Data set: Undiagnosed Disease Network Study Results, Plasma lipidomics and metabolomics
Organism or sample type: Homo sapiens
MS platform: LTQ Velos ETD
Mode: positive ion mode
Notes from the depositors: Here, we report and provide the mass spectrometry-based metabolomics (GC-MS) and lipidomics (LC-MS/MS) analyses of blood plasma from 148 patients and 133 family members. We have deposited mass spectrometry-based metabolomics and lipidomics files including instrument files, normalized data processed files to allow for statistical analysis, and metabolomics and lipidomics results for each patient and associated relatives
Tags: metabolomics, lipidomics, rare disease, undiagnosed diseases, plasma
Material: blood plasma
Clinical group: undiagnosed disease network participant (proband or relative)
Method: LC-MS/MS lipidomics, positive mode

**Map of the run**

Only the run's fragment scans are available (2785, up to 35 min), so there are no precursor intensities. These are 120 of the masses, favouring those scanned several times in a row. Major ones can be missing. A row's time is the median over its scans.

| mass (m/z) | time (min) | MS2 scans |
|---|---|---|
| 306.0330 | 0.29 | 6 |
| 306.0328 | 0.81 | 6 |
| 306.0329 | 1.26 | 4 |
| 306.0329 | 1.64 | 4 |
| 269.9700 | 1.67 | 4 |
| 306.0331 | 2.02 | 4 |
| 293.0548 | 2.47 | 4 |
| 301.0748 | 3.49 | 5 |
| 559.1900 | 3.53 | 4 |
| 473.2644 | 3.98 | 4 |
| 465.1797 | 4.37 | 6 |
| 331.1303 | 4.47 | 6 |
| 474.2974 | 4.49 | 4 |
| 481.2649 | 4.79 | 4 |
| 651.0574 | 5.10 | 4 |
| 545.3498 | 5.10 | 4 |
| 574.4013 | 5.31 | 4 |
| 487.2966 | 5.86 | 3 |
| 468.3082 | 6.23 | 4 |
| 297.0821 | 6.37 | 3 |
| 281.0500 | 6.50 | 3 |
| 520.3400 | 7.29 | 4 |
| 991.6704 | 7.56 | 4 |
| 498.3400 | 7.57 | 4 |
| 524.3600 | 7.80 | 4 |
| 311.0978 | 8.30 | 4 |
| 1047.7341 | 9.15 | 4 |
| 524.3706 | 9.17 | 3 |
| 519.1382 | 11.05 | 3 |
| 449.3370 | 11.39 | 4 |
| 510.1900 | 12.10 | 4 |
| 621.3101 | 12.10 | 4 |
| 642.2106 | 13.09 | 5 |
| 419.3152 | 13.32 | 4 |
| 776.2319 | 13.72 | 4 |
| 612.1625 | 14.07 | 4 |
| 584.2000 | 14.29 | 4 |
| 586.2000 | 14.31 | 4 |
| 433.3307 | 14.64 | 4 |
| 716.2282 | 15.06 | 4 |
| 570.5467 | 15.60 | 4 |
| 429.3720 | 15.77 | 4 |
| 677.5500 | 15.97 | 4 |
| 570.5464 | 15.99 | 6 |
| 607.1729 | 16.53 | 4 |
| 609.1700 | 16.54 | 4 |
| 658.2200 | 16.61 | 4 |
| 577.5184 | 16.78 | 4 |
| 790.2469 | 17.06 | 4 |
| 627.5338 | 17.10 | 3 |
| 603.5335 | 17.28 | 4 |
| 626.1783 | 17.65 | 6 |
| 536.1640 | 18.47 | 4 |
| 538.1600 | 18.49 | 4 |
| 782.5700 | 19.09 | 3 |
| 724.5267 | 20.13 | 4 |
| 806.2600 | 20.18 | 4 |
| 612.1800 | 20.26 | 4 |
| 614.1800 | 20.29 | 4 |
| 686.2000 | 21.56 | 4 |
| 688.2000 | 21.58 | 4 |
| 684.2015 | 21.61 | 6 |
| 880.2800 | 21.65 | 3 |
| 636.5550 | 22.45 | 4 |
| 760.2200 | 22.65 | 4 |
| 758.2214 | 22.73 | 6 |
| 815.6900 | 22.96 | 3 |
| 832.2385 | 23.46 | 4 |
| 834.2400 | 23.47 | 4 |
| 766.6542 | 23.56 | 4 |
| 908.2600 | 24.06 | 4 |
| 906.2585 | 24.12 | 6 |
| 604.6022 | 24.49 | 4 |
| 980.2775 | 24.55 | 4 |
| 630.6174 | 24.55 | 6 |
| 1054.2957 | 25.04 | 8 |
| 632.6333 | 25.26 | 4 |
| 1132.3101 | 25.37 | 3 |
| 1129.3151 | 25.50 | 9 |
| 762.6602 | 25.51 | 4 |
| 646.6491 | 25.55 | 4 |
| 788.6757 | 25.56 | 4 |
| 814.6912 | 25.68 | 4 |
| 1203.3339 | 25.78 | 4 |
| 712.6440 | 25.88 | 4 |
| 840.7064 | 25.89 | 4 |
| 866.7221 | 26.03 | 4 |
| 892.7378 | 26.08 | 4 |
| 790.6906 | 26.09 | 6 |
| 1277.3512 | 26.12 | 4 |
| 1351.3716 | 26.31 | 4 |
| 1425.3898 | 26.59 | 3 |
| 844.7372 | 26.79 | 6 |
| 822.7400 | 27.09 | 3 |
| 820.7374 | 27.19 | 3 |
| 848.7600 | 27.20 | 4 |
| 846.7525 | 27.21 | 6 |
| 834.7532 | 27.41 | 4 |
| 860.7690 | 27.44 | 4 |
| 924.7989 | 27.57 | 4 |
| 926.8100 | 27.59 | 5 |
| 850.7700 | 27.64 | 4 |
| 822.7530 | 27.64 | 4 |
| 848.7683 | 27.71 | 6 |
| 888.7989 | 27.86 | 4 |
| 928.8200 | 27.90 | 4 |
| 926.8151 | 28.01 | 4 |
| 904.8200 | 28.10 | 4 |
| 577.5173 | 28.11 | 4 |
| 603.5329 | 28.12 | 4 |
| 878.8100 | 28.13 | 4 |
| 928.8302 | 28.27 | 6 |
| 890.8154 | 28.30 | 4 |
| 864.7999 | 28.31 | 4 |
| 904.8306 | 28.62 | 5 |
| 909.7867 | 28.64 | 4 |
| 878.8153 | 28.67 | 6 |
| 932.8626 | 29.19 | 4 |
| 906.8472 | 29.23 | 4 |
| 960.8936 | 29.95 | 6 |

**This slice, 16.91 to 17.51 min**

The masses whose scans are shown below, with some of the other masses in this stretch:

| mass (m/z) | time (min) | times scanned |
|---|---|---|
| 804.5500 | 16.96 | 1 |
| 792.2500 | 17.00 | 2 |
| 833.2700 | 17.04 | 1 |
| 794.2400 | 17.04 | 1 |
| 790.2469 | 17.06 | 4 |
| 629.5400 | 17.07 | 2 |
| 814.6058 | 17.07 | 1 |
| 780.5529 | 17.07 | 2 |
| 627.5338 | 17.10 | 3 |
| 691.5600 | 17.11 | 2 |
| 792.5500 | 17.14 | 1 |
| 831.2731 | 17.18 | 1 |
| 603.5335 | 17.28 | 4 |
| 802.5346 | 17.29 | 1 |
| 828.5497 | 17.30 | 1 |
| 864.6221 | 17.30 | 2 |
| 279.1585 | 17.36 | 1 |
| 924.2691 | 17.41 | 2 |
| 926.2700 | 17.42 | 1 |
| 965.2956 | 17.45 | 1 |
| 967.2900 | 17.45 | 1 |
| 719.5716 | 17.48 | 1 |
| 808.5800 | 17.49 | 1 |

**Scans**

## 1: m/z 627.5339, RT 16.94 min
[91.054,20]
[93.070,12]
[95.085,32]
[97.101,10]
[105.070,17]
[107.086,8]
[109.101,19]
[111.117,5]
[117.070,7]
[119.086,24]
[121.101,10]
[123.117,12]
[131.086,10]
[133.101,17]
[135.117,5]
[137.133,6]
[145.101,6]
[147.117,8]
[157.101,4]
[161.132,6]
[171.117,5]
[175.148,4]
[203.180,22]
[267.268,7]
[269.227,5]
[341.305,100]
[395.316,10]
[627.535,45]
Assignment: Best ion formula, uncertain: C41H71O4+.
Peaks: 91.054 = C7H7+; 93.070 = C7H9+; 95.085 = C7H11+; 97.101 = C7H13+; 105.070 = C8H9+; 107.086 = C8H11+; 109.101 = C8H13+; 111.117 = C8H15+; 117.070 = C9H9+; 119.086 = C9H11+; 121.101 = C9H13+; 123.117 = C9H15+; 131.086 = C10H11+; 133.101 = C10H13+; 135.117 = C10H15+; 137.133 = C10H17+; 145.101 = C11H13+; 147.117 = C11H15+; 157.101 = C12H13+; 161.132 = C12H17+; 171.117 = C13H15+; 175.148 = C13H19+; 203.180 = C15H23+; 267.268 = C18H35O+; 269.227 = C20H29+; 341.305 = C21H41O3+; 395.316 = C24H43O4+; 627.535 = precursor

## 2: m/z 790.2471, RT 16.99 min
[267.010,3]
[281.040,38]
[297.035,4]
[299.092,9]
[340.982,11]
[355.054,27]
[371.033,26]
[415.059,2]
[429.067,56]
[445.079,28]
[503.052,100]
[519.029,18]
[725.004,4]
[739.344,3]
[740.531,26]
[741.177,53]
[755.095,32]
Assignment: Reads as siloxane background ion. A better scan would help confirm this.

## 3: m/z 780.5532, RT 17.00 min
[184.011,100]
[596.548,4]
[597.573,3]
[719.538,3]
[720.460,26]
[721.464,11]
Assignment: Composition C44H79NO8P+; not identified further.

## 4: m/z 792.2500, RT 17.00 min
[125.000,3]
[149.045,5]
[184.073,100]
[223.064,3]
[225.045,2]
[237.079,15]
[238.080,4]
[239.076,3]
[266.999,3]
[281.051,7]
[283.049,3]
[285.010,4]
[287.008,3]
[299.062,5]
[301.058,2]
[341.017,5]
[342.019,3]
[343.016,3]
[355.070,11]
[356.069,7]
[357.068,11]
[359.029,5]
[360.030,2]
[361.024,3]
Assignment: Reads as siloxane background ion. A better scan would help confirm this.

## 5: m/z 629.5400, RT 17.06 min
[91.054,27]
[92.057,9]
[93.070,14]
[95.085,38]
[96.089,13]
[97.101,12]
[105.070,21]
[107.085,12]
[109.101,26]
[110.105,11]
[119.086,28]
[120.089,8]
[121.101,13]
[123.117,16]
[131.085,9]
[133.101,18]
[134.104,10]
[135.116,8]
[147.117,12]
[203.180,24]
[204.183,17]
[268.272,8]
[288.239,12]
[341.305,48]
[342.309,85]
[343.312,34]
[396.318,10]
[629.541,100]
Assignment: Best ion formula, uncertain: C41H71O4+. The selected precursor is its M+2 isotope peak.

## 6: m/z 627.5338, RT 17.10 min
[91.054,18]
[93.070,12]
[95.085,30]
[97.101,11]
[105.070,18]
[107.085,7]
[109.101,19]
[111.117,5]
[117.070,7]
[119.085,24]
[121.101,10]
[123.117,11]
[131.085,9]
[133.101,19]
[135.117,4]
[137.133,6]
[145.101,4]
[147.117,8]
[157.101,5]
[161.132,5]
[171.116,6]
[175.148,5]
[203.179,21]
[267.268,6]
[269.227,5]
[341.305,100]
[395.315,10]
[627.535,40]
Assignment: Best ion formula, uncertain: C41H71O4+.
Peaks: 91.054 = C7H7+; 93.070 = C7H9+; 95.085 = C7H11+; 97.101 = C7H13+; 105.070 = C8H9+; 107.085 = C8H11+; 109.101 = C8H13+; 111.117 = C8H15+; 117.070 = C9H9+; 119.085 = C9H11+; 121.101 = C9H13+; 123.117 = C9H15+; 131.085 = C10H11+; 133.101 = C10H13+; 137.133 = C10H17+; 147.117 = C11H15+; 157.101 = C12H13+; 161.132 = C12H17+; 171.116 = C13H15+; 175.148 = C13H19+; 203.179 = C15H23+; 267.268 = C18H35O+; 269.227 = C20H29+; 341.305 = C21H41O3+; 395.315 = C24H43O4+; 627.535 = precursor

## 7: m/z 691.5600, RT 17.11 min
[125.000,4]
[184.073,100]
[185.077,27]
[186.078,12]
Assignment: Reads as inorganic or metal-containing ion. A better scan would help confirm this.

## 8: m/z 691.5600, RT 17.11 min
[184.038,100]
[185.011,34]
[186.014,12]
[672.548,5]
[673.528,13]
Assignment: Reads as inorganic or metal-containing ion. A better scan would help confirm this.

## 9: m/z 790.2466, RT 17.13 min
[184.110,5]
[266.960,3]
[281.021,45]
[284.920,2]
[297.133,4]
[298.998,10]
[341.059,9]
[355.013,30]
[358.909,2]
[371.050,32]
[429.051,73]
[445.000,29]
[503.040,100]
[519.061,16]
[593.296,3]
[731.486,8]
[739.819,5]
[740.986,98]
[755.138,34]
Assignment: Reads as siloxane background ion. A better scan would help confirm this.

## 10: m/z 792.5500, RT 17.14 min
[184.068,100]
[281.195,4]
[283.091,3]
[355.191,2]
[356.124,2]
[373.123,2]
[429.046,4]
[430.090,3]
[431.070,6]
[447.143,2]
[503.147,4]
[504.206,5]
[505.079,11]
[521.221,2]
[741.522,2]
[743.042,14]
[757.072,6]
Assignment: Best ion formula, uncertain: C45H79NO8P+. Some main peaks are unassigned, so the spectrum may be mixed.

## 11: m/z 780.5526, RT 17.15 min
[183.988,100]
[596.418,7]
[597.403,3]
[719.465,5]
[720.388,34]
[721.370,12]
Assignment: Best ion formula, uncertain: C44H79NO8P+.

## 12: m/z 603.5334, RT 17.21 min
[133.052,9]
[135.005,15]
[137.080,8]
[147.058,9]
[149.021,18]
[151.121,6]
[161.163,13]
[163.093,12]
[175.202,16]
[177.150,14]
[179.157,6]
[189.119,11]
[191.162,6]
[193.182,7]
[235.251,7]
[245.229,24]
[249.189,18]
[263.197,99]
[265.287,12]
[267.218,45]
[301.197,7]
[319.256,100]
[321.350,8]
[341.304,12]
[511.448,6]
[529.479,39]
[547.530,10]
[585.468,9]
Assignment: Best ion formula, uncertain: C39H71O4+. Some main peaks are unassigned, so the spectrum may be mixed.

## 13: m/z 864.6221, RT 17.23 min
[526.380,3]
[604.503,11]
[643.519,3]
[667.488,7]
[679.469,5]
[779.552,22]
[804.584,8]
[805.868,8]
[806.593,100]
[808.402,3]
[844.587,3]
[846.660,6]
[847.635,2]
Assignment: Best ion formula, uncertain: C46H90NO11S+. A better scan would help confirm this.
Peaks: 779.552 = C45H79O8S+

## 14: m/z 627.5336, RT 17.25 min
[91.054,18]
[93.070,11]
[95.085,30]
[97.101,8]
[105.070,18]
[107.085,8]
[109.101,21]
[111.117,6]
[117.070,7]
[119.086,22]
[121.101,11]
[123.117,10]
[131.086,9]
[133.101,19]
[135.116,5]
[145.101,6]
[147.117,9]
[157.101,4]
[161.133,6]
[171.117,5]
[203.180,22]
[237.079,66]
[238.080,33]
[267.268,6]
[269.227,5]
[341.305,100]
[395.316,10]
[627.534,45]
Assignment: Best ion formula, uncertain: C41H71O4+.
Peaks: 91.054 = C7H7+; 93.070 = C7H9+; 95.085 = C7H11+; 97.101 = C7H13+; 105.070 = C8H9+; 107.085 = C8H11+; 109.101 = C8H13+; 111.117 = C8H15+; 117.070 = C9H9+; 119.086 = C9H11+; 121.101 = C9H13+; 123.117 = C9H15+; 131.086 = C10H11+; 133.101 = C10H13+; 135.116 = C10H15+; 145.101 = C11H13+; 147.117 = C11H15+; 157.101 = C12H13+; 161.133 = C12H17+; 171.117 = C13H15+; 203.180 = C15H23+; 267.268 = C18H35O+; 269.227 = C20H29+; 341.305 = C21H41O3+; 395.316 = C24H43O4+; 627.534 = precursor

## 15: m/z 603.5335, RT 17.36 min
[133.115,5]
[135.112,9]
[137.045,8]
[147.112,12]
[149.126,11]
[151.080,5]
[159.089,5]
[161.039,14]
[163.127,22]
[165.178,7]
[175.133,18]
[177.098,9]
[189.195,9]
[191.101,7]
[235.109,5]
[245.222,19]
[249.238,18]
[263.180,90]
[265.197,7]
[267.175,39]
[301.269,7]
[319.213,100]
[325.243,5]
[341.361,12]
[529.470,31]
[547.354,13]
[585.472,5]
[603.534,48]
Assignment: Best ion formula, uncertain: C39H71O4+. Some main peaks are unassigned, so the spectrum may be mixed.

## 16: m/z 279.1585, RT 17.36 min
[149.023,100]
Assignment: Likely formula C16H22O4 ([M+H]+, ion C16H23O4+). Class: Benzene and substituted derivatives.
Peaks: 149.023 = C8H5O3+
Possible structures for C16H22O4 [M+H]+ (probability): 0.27 Dibutyl phthalate, CCCCOC(=O)c1ccccc1C(=O)OCCCC; 0.05 Diisobutyl phthalate, CC(C)COC(=O)c1ccccc1C(=O)OCC(C)C; 0.05 Octyl hydrogen phthalate, CCCCCCCCOC(=O)c1ccccc1C(=O)O; 0.63 other

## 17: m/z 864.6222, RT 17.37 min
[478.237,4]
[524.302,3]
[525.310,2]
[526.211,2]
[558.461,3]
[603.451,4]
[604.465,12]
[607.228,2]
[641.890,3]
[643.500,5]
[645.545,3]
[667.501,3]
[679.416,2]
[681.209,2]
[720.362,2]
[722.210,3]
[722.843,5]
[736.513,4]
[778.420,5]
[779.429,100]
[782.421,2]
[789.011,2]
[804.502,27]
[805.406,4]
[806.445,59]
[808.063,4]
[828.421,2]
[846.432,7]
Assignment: Best ion formula, uncertain: C46H90NO11S+. A better scan would help confirm this. Some main peaks are unassigned, so the spectrum may be mixed.

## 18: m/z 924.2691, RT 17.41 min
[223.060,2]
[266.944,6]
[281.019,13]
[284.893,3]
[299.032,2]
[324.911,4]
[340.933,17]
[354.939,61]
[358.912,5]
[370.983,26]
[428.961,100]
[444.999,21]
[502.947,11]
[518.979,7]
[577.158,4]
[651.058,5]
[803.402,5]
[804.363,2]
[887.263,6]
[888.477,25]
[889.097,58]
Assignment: Reads as siloxane background ion. A better scan would help confirm this.

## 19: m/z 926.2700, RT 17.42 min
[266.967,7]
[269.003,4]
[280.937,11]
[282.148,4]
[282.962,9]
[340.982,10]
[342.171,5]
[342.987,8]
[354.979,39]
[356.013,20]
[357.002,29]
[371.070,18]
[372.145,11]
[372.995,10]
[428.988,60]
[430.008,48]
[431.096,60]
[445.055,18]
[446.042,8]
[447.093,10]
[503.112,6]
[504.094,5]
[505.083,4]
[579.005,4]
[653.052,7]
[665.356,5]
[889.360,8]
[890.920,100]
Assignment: Reads as siloxane background ion. A better scan would help confirm this.

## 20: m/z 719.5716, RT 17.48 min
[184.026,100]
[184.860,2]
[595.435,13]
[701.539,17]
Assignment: Best ion formula, uncertain: C39H80N2O7P+. A better scan would help confirm this.

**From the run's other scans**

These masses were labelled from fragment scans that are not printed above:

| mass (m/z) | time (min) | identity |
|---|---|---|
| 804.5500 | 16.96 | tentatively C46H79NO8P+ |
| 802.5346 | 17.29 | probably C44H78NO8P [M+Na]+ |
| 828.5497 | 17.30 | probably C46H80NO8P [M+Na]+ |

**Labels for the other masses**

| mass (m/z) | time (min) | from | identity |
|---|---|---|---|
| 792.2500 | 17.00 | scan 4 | probably a siloxane background ion |
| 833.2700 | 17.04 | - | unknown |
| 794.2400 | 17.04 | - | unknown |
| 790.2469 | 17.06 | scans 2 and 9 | probably a siloxane background ion |
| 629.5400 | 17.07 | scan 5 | perhaps an isotope peak of C41H71O4+ |
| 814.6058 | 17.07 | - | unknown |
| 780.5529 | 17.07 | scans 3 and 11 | probably C44H79NO8P+ |
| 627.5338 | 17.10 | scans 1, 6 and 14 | tentatively C41H71O4+ |
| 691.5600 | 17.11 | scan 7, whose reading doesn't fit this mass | unknown |
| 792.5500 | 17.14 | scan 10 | tentatively C45H79NO8P+ (the spectrum may be mixed) |
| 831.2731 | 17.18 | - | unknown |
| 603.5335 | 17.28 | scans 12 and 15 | tentatively C39H71O4+ (the spectrum may be mixed) |
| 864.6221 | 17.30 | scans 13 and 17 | tentatively C46H90NO11S+ |
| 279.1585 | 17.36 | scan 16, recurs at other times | probably C16H22O4 [M+H]+ (perhaps background, or a peak's tail) |
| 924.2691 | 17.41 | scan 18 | probably a siloxane background ion |
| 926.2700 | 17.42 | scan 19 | probably a siloxane background ion |
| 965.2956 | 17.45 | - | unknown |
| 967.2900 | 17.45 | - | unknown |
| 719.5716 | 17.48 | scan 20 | tentatively C39H80N2O7P+ |
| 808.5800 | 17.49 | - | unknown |